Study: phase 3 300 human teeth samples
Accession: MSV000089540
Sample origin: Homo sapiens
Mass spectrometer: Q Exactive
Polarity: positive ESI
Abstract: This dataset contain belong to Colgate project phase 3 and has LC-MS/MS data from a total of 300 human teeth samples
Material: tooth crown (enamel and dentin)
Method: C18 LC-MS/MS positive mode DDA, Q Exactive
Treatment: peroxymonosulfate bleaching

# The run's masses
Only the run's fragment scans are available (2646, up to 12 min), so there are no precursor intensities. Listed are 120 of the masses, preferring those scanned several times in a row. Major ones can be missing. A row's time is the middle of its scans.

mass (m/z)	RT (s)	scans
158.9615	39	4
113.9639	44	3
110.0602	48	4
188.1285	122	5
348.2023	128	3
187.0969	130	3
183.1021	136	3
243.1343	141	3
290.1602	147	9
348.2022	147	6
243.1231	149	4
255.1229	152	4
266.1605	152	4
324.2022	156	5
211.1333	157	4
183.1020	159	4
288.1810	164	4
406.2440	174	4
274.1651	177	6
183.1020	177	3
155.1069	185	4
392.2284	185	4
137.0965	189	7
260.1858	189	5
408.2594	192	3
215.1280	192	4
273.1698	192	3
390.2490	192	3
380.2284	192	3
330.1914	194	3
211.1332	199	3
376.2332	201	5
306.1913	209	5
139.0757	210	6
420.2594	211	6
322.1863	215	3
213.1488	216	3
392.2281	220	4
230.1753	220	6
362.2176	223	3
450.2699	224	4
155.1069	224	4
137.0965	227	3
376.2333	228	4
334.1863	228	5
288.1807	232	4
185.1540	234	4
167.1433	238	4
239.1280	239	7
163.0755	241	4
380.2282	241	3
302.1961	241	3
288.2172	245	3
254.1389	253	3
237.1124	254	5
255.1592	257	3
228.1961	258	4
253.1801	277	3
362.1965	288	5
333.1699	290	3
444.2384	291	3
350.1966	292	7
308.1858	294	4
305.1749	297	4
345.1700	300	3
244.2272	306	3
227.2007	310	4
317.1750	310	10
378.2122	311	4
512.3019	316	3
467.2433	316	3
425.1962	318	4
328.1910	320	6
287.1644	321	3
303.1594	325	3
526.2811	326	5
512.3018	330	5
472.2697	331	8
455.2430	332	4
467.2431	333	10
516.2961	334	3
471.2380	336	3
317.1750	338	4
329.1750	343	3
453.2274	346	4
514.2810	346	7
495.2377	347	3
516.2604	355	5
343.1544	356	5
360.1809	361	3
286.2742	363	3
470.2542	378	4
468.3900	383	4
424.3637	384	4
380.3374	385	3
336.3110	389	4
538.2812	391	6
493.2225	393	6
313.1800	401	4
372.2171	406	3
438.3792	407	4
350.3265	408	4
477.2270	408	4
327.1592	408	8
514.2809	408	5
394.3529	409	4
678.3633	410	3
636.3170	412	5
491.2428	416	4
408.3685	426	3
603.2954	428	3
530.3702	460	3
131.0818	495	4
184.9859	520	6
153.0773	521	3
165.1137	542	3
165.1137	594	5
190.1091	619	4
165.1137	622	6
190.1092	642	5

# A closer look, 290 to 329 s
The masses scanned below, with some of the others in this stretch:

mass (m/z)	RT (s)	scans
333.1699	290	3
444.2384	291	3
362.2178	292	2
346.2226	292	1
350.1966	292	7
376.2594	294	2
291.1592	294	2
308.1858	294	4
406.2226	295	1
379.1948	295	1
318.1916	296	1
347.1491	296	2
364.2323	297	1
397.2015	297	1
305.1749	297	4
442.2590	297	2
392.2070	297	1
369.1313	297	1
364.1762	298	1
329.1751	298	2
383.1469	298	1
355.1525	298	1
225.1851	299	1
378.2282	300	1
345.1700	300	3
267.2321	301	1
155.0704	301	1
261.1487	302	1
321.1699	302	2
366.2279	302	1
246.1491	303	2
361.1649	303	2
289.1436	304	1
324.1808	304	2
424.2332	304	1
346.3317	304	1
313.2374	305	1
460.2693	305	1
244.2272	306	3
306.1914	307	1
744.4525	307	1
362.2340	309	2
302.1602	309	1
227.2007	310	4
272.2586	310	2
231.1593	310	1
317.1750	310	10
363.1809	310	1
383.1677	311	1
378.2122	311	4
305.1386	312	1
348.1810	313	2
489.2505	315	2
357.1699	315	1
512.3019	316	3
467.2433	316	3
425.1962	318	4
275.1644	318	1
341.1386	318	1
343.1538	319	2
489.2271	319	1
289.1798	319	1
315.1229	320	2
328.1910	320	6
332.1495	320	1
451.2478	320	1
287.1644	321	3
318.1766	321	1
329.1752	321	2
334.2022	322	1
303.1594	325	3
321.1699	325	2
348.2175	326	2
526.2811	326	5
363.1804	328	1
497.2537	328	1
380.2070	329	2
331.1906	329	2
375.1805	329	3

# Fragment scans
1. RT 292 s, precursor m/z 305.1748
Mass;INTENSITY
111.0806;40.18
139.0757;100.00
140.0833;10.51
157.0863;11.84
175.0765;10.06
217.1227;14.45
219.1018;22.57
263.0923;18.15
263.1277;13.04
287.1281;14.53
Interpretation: Composition C18H25O4+; not identified further. Estimated probability 0.91.
Peaks: 111.0806 = C7H11O+; 139.0757 = C8H11O2+; 157.0863 = C8H13O3+; 175.0765 = C11H11O2+; 217.1227 = C14H17O2+; 219.1018 = C13H15O3+; 263.1277 = C15H19O4+

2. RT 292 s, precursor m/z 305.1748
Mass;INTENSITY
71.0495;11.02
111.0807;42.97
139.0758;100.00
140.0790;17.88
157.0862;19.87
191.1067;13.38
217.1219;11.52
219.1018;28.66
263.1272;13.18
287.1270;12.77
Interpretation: Composition C18H25O4+; not identified further. Estimated probability 0.91.
Peaks: 71.0495 = C4H7O+; 111.0807 = C7H11O+; 139.0758 = C8H11O2+; 157.0862 = C8H13O3+; 191.1067 = C12H15O2+; 217.1219 = C14H17O2+; 219.1018 = C13H15O3+

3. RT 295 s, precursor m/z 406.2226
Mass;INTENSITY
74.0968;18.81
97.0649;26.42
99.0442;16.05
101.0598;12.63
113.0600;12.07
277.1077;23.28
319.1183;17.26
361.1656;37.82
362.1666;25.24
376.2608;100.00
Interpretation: Ion formula probably C22H32NO6+. Another ion of the same compound would help confirm this. Estimated probability 0.74.
Peaks: 74.0968 = C4H12N+; 97.0649 = C6H9O+; 99.0442 = C5H7O2+; 101.0598 = C5H9O2+; 113.0600 = C6H9O2+; 277.1077 = C15H17O5+; 319.1183 = C17H19O6+; 361.1656 = C20H25O6+

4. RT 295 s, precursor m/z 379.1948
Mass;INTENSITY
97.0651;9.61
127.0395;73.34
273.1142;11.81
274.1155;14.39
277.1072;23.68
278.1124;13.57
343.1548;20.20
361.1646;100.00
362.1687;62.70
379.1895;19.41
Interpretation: Ion C20H28NO6+, likely [M+NH4]+ of C20H24O6; structure open. What was isolated is the M+1 isotope of that ion. Estimated probability 0.83.

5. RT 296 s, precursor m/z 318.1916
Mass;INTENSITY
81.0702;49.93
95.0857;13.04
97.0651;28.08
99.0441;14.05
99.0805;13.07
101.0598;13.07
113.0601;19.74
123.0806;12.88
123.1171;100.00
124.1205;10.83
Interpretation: Composition C15H28NO6+; not identified further. Estimated probability 0.96.
Peaks: 81.0702 = C6H9+; 95.0857 = C7H11+; 97.0651 = C6H9O+; 99.0441 = C5H7O2+; 99.0805 = C6H11O+; 101.0598 = C5H9O2+; 113.0601 = C6H9O2+; 123.1171 = C9H15+

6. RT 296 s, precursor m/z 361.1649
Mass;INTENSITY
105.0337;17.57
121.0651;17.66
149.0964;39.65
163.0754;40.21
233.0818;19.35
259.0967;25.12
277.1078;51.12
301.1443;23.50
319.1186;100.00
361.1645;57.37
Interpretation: Composition C20H25O6+; not identified further. Estimated probability 1.00.
Peaks: 105.0337 = C7H5O+; 121.0651 = C8H9O+; 149.0964 = C10H13O+; 163.0754 = C10H11O2+; 233.0818 = C13H13O4+; 259.0967 = C15H15O4+; 277.1078 = C15H17O5+; 301.1443 = C18H21O4+; 319.1186 = C17H19O6+; 361.1645 = C20H25O6+ precursor

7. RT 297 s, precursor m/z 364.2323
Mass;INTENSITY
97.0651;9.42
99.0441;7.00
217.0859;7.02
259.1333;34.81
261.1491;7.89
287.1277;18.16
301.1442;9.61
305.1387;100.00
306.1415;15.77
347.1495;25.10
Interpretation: Fragments with one fitting formula: 99.0441 C5H7O2+, 97.0651 C6H9O+. Formula: undetermined. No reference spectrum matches.

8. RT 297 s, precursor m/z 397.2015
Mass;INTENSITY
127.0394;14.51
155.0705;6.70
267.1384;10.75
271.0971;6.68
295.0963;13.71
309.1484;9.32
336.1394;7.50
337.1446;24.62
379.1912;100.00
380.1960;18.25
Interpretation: Ion C24H29O5+, likely [M+H]+ of C24H28O5; structure open. Estimated probability 0.75.
Peaks: 127.0394 = C6H7O3+; 155.0705 = C8H11O3+; 267.1384 = C18H19O2+; 271.0971 = C16H15O4+; 295.0963 = C18H15O4+; 309.1484 = C20H21O3+; 337.1446 = C21H21O4+; 379.1912 = C24H27O4+

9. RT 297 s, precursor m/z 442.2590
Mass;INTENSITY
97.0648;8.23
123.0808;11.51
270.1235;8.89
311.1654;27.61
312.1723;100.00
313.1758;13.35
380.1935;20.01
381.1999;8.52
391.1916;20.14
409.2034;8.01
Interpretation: Fragments with one fitting formula: 97.0648 C6H9O+. Candidate ion formulas, none certain: C26H36NO5+ 0.49. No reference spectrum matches.

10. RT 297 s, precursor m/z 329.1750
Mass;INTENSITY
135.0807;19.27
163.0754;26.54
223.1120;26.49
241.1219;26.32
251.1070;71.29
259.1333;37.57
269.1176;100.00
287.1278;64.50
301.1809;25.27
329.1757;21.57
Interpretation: Composition C20H25O4+; not identified further. Estimated probability 1.00.
Peaks: 135.0807 = C9H11O+; 163.0754 = C10H11O2+; 223.1120 = C16H15O+; 241.1219 = C16H17O2+; 251.1070 = C17H15O2+; 259.1333 = C16H19O3+; 269.1176 = C17H17O3+; 287.1278 = C17H19O4+; 301.1809 = C19H25O3+; 329.1757 = C20H25O4+ precursor

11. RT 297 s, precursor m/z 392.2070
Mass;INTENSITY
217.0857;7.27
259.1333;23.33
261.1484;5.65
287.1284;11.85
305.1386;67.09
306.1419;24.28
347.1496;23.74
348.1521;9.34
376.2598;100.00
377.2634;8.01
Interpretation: Ion formula probably C21H30NO6+. Estimated probability 0.55.
Peaks: 217.0857 = C13H13O3+; 259.1333 = C16H19O3+; 261.1484 = C16H21O3+; 287.1284 = C17H19O4+; 305.1386 = C17H21O5+; 347.1496 = C19H23O6+

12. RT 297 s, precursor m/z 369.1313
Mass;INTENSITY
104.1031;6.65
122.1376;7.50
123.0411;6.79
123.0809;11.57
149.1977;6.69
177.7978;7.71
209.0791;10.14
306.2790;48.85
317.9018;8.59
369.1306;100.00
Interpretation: Composition C19H22NaO6+; not identified further. Another ion of the same compound would help confirm this.

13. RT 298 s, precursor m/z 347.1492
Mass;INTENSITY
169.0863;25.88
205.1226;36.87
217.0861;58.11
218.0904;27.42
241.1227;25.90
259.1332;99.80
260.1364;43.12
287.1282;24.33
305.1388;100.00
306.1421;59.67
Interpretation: [M+H]+ of C19H22O6; a weak lead is C=C(C)C1(O)OC2CC3(C)OC(=CC3=O)C(C)=CC3OC(=O)C1(C)C32 or something close to it. Estimated probability 0.52.
Peaks: 169.0863 = C9H13O3+; 205.1226 = C13H17O2+; 217.0861 = C13H13O3+; 241.1227 = C16H17O2+; 259.1332 = C16H19O3+; 287.1282 = C17H19O4+; 305.1388 = C17H21O5+

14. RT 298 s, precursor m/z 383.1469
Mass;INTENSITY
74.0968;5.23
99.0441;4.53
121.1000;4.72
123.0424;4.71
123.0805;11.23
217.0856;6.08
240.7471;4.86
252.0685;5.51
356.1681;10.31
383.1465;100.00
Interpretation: Tentatively Triptolide, CC(C)C12OC1C1OC13C1(C)CCC4=C(COC4=O)C1CC1OC13C2O (C20H24O6, [M+Na]+). Estimated probability 0.64.
Structure candidates for C20H24O6 [M+Na]+, most likely first: 64% Triptolide, CC(C)C12OC1C1OC13C1(C)CCC4=C(COC4=O)C1CC1OC13C2O; 36% something else
Peaks: 99.0441 = C5H7O2+; 123.0424 = C5H8NaO2+; 217.0856 = C13H13O3+; 383.1465 = C20H24NaO6+ precursor

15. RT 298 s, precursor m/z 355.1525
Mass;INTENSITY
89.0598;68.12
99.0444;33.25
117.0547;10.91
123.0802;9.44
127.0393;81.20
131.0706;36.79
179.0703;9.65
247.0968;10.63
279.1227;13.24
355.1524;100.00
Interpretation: Ion formula probably C19H24NaO5+. Another ion of the same compound would help confirm this. Estimated probability 0.79.
Peaks: 99.0444 = C5H7O2+; 117.0547 = C5H9O3+; 127.0393 = C6H7O3+; 131.0706 = C6H11O3+; 179.0703 = C10H11O3+; 247.0968 = C14H15O4+; 279.1227 = C15H19O5+; 355.1524 = C19H24NaO5+ precursor

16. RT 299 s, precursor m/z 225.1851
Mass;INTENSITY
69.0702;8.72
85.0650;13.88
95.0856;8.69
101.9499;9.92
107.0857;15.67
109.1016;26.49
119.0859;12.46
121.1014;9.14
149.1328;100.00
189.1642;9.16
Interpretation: Ion C14H25O2+, likely [M+H]+ of C14H24O2; structure open. Estimated probability 0.89.
Peaks: 69.0702 = C5H9+; 85.0650 = C5H9O+; 95.0856 = C7H11+; 107.0857 = C8H11+; 109.1016 = C8H13+; 119.0859 = C9H11+; 121.1014 = C9H13+; 149.1328 = C11H17+; 189.1642 = C14H21+

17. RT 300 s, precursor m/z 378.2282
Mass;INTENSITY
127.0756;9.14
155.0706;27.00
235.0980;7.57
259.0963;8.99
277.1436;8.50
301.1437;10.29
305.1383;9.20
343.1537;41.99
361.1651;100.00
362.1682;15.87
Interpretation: Composition C21H32NO5+; not identified further. This scan alone may not settle the call. Much of the strong signal is not assigned to this ion.

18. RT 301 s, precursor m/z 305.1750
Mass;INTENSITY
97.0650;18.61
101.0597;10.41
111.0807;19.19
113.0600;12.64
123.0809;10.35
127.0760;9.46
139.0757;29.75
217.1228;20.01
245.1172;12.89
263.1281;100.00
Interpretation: Ion formula probably C18H25O4+. Estimated probability 0.88.
Peaks: 97.0650 = C6H9O+; 101.0597 = C5H9O2+; 111.0807 = C7H11O+; 113.0600 = C6H9O2+; 127.0760 = C7H11O2+; 139.0757 = C8H11O2+; 217.1228 = C14H17O2+; 245.1172 = C15H17O3+; 263.1281 = C15H19O4+

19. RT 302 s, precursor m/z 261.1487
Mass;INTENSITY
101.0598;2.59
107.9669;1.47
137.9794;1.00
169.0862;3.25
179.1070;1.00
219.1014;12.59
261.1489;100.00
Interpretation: Ion C16H21O3+, likely [M+H]+ of C16H20O3; structure open. Estimated probability 0.84.
Peaks: 101.0598 = C5H9O2+; 169.0862 = C9H13O3+; 179.1070 = C11H15O2+; 219.1014 = C13H15O3+; 261.1489 = C16H21O3+ precursor

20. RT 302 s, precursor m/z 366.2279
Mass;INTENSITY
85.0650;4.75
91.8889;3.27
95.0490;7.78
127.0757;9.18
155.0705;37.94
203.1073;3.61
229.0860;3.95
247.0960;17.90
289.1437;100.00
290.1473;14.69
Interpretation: Ion C20H32NO5+, likely [M+NH4]+ of C20H28O5; structure open. Estimated probability 0.71.
Peaks: 85.0650 = C5H9O+; 95.0490 = C6H7O+; 127.0757 = C7H11O2+; 155.0705 = C8H11O3+; 289.1437 = C17H21O4+

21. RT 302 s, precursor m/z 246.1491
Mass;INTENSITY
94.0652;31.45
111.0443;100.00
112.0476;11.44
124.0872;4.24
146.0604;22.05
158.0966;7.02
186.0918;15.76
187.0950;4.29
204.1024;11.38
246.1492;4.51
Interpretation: Ion C15H20NO2+, likely [M+H]+ of C15H19NO2; structure open. Estimated probability 0.81.
Peaks: 94.0652 = C6H8N+; 111.0443 = C6H7O2+; 146.0604 = C9H8NO+; 158.0966 = C11H12N+; 186.0918 = C12H12NO+; 204.1024 = C12H14NO2+; 246.1492 = C15H20NO2+ precursor

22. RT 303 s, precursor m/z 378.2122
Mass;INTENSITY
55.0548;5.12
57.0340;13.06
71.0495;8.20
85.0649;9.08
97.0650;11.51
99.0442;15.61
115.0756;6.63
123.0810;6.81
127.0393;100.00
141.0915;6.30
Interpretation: Ion C17H32NO8+, likely [M+NH4]+ of C17H28O8; structure open. Estimated probability 0.88.
Peaks: 55.0548 = C4H7+; 57.0340 = C3H5O+; 71.0495 = C4H7O+; 85.0649 = C5H9O+; 97.0650 = C6H9O+; 99.0442 = C5H7O2+; 115.0756 = C6H11O2+; 127.0393 = C6H7O3+; 141.0915 = C8H13O2+

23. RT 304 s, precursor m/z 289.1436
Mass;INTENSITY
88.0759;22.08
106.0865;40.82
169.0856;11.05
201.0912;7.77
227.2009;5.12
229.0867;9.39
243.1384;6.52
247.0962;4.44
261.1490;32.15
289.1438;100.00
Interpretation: Ion formula probably C17H21O4+. Estimated probability 0.89.
Peaks: 169.0856 = C9H13O3+; 201.0912 = C13H13O2+; 229.0867 = C14H13O3+; 243.1384 = C16H19O2+; 247.0962 = C14H15O4+; 261.1490 = C16H21O3+; 289.1438 = C17H21O4+ precursor

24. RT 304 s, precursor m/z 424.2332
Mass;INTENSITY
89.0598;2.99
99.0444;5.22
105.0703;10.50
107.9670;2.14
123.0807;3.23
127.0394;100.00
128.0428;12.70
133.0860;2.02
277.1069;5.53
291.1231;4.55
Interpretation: Ion C22H34NO7+, likely [M+NH4]+ of C22H30O7; structure open. Estimated probability 0.86.
Structure candidates for C22H30O7 [M+NH4]+, most likely first: 10% Oudemansin I, COC=C(C(=O)OC)C(C)C(C=Cc1ccc2c(c1)OC(C)(C)C(O)CO2)OC; 90% something else
Peaks: 99.0444 = C5H7O2+; 105.0703 = C8H9+; 127.0394 = C6H7O3+; 277.1069 = C15H17O5+; 291.1231 = C16H19O5+

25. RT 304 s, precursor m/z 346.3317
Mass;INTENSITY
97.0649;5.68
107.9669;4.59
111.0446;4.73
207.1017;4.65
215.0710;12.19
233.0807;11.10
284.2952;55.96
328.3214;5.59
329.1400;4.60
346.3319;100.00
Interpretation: Ion C20H44NO3+, likely [M+H]+ of C20H43NO3; structure open. Estimated probability 0.75.
Peaks: 97.0649 = C6H9O+; 284.2952 = C18H38NO+; 328.3214 = C20H42NO2+; 346.3319 = C20H44NO3+ precursor

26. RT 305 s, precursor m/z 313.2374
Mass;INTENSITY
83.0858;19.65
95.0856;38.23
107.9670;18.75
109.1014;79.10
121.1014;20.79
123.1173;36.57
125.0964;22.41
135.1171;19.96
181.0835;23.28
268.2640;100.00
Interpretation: Composition C18H33O4+; not identified further. Estimated probability 1.00.
Peaks: 83.0858 = C6H11+; 95.0856 = C7H11+; 109.1014 = C8H13+; 121.1014 = C9H13+; 123.1173 = C9H15+; 125.0964 = C8H13O+; 135.1171 = C10H15+

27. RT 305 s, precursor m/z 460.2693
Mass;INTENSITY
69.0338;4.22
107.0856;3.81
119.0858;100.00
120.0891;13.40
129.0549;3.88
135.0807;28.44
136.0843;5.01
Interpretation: Fragments with one fitting formula: 135.0807 C9H11O+, 119.0858 C9H11+. Formula: undetermined. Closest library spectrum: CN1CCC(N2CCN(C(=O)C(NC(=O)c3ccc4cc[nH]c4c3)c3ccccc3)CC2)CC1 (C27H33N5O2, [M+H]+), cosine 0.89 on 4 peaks; too weak to name it.

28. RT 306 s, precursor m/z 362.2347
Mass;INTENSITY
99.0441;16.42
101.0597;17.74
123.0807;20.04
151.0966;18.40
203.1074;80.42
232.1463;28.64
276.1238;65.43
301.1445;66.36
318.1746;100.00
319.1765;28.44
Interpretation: Fragments with one fitting formula: 151.0966 C6H15O4+, 101.0597 C5H9O2+, 99.0441 C5H7O2+. Formula: undetermined. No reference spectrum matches.

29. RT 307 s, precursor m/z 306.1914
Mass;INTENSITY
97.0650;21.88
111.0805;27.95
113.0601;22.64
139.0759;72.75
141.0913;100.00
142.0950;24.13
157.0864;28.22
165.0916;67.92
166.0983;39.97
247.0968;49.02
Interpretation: Ion C14H28NO6+, likely [M+NH4]+ of C14H24O6; structure open. Estimated probability 0.86.
Peaks: 97.0650 = C6H9O+; 111.0805 = C7H11O+; 113.0601 = C6H9O2+; 139.0759 = C8H11O2+; 141.0913 = C8H13O2+; 157.0864 = C8H13O3+; 165.0916 = C10H13O2+; 166.0983 = C10H14O2+•

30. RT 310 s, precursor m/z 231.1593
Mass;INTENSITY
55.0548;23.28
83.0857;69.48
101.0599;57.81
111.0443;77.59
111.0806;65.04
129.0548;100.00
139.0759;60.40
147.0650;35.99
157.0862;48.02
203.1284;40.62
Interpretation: Tentatively Diethyl suberate, CCOC(=O)CCCCCCC(=O)OCC (C12H22O4, [M+H]+). Estimated probability 0.52.
Structure candidates for C12H22O4 [M+H]+, most likely first: 52% Diethyl suberate, CCOC(=O)CCCCCCC(=O)OCC; 48% something else
Peaks: 55.0548 = C4H7+; 83.0857 = C6H11+; 101.0599 = C5H9O2+; 111.0443 = C6H7O2+; 111.0806 = C7H11O+; 129.0548 = C6H9O3+; 147.0650 = C6H11O4+; 157.0862 = C8H13O3+; 203.1284 = C10H19O4+

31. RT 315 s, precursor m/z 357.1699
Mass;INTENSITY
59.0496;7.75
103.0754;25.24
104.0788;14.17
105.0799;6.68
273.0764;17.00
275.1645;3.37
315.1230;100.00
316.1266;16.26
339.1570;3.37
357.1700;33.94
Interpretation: Ion formula probably C21H25O5+. Estimated probability 0.74.
Peaks: 59.0496 = C3H7O+; 103.0754 = C5H11O2+; 273.0764 = C15H13O5+; 315.1230 = C18H19O5+; 357.1700 = C21H25O5+ precursor

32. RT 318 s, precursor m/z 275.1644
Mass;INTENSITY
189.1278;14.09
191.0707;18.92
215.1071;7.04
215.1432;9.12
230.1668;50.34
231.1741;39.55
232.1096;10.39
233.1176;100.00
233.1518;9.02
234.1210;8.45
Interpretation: Ion C17H23O3+, likely [M+H]+ of C17H22O3; structure open. Estimated probability 0.86.
Peaks: 189.1278 = C13H17O+; 191.0707 = C11H11O3+; 215.1071 = C14H15O2+; 215.1432 = C15H19O+; 230.1668 = C16H22O+•; 231.1741 = C16H23O+; 232.1096 = C14H16O3+•; 233.1176 = C14H17O3+

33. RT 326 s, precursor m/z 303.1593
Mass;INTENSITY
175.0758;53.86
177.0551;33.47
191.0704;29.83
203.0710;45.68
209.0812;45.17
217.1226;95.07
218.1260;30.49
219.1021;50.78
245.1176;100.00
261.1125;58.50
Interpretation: Composition C18H23O4+; not identified further. Estimated probability 0.98.
Peaks: 175.0758 = C11H11O2+; 177.0551 = C10H9O3+; 191.0704 = C11H11O3+; 203.0710 = C12H11O3+; 209.0812 = C11H13O4+; 217.1226 = C14H17O2+; 219.1021 = C13H15O3+; 245.1176 = C15H17O3+; 261.1125 = C15H17O4+

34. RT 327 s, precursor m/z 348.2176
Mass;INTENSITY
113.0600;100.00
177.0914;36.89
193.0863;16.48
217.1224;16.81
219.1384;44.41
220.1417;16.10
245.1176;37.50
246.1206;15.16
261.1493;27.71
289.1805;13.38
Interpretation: Ion C20H30NO4+, likely [M+NH4]+ of C20H26O4; structure open. Estimated probability 0.98.
Peaks: 113.0600 = C6H9O2+; 177.0914 = C11H13O2+; 193.0863 = C11H13O3+; 217.1224 = C14H17O2+; 219.1384 = C14H19O2+; 245.1176 = C15H17O3+; 261.1493 = C16H21O3+; 289.1805 = C18H25O3+

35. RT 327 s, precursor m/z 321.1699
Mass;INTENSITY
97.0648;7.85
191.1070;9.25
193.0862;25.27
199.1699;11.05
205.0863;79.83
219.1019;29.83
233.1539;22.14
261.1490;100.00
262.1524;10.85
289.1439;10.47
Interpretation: Ion C18H25O5+, likely [M+H]+ of C18H24O5; structure open. Estimated probability 0.90.
Peaks: 97.0648 = C6H9O+; 191.1070 = C12H15O2+; 193.0862 = C11H13O3+; 205.0863 = C12H13O3+; 219.1019 = C13H15O3+; 233.1539 = C15H21O2+; 261.1490 = C16H21O3+; 289.1439 = C17H21O4+

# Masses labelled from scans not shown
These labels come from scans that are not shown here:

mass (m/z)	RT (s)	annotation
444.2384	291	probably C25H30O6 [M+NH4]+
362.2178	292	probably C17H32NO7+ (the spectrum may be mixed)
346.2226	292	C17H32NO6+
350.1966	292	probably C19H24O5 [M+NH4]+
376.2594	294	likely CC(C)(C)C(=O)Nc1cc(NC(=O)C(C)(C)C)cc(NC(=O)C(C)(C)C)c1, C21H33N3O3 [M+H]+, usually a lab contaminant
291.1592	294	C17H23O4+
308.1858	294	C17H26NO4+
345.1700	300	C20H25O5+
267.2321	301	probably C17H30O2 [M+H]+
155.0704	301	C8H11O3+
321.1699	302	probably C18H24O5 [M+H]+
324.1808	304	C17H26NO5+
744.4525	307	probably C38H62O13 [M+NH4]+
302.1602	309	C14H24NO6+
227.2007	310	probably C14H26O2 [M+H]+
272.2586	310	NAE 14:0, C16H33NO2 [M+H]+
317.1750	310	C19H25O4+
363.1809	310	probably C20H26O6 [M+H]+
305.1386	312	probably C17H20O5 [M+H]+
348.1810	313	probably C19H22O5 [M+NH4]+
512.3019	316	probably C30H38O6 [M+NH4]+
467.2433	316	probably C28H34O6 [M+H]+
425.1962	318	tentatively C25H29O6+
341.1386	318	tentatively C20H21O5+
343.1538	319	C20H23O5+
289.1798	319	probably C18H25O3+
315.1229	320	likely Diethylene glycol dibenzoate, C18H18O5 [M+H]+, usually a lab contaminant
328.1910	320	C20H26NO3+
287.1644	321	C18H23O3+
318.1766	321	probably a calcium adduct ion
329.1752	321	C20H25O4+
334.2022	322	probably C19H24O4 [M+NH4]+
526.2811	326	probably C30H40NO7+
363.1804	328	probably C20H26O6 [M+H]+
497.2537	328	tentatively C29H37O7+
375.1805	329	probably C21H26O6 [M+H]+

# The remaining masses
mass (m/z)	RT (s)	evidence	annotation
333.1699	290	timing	probably [M+H]+ of the molecule that gives 350.1966 (C19H24O5)
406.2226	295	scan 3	tentatively C22H32NO6+
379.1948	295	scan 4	perhaps an isotope peak of C20H28NO6+
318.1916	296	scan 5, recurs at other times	C15H28NO6+ (perhaps background, or a peak's tail)
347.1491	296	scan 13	tentatively C=C(C)C1(O)OC2CC3(C)OC(=CC3=O)C(C)=CC3OC(=O)C1(C)C32 or an isomer, C19H22O6 [M+H]+
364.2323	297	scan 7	unlabelled
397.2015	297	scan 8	probably C24H28O5 [M+H]+
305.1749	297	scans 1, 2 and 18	C18H25O4+
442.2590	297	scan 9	unlabelled
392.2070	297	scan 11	tentatively C21H30NO6+
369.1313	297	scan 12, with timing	probably [M+Na]+ of the molecule that gives 347.1491 (C19H22O6)
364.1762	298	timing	probably [M+NH4]+ of the molecule that gives 347.1491 (C19H22O6)
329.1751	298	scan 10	C20H25O4+
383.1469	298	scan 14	tentatively Triptolide, C20H24O6 [M+Na]+
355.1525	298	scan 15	tentatively C19H24NaO5+
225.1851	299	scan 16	probably C14H24O2 [M+H]+
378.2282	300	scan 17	probably C21H32NO5+ (the spectrum may be mixed)
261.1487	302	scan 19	probably C16H20O3 [M+H]+
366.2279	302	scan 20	probably C20H28O5 [M+NH4]+
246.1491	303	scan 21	probably C15H19NO2 [M+H]+
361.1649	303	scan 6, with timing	probably [M+H]+ of the molecule that gives 383.1469 (tentatively Triptolide)
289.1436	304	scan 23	tentatively C17H21O4+
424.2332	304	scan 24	probably C22H30O7 [M+NH4]+
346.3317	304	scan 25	probably C20H43NO3 [M+H]+
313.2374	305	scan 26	C18H33O4+
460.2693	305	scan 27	unlabelled
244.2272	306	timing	probably [M+NH4]+ of the molecule that gives 227.2007 (C14H26O2)
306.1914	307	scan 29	probably C14H24O6 [M+NH4]+
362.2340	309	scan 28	unlabelled
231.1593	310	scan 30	tentatively Diethyl suberate, C12H22O4 [M+H]+
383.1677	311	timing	probably [M+Na]+ of the molecule that gives 378.2122 (C17H28O8)
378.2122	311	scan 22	probably C17H28O8 [M+NH4]+
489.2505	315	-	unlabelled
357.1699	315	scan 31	tentatively C21H25O5+
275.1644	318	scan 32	probably C17H22O3 [M+H]+
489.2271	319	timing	probably [M+Na]+ of the molecule that gives 467.2433 (C28H34O6)
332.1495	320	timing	probably [M+NH4]+ of the molecule that gives 315.1229 (likely Diethylene glycol dibenzoate), usually a lab contaminant
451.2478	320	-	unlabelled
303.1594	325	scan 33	C18H23O4+
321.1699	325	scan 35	probably C18H24O5 [M+H]+
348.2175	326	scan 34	probably C20H26O4 [M+NH4]+
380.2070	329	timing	probably [M+NH4]+ of the molecule that gives 363.1804 (C20H26O6)
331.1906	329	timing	probably [M+H]+ of the molecule that gives 348.2175 (C20H26O4)

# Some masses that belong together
- At 292 s, 2 masses probably come from one molecule, C19H24O5: 350.1966 [M+NH4]+ and 333.1699 [M+H]+.
- At 296 s, 3 masses probably come from one molecule, tentatively C=C(C)C1(O)OC2CC3(C)OC(=CC3=O)C(C)=CC3OC(=O)C1(C)C32 or an isomer (C19H22O6): 347.1491 [M+H]+, 369.1313 [M+Na]+ and 364.1762 [M+NH4]+.
- At 298 s, 2 masses probably come from one molecule, tentatively Triptolide (C20H24O6): 383.1469 [M+Na]+ and 361.1649 [M+H]+.
- At 310 s, 2 masses probably come from one molecule, C14H26O2: 227.2007 [M+H]+ and 244.2272 [M+NH4]+.
- At 311 s, 2 masses probably come from one molecule, C17H28O8: 378.2122 [M+NH4]+ and 383.1677 [M+Na]+.
- At 316 s, 2 masses probably come from one molecule, C28H34O6: 467.2433 [M+H]+ and 489.2271 [M+Na]+.
- At 320 s, 2 masses probably come from one molecule, likely Diethylene glycol dibenzoate (C18H18O5), usually a lab contaminant: 315.1229 [M+H]+ and 332.1495 [M+NH4]+.
- At 326 s, 2 masses probably come from one molecule, C20H26O4: 348.2175 [M+NH4]+ and 331.1906 [M+H]+.
- At 328 s, 2 masses probably come from one molecule, C20H26O6: 363.1804 [M+H]+ and 380.2070 [M+NH4]+.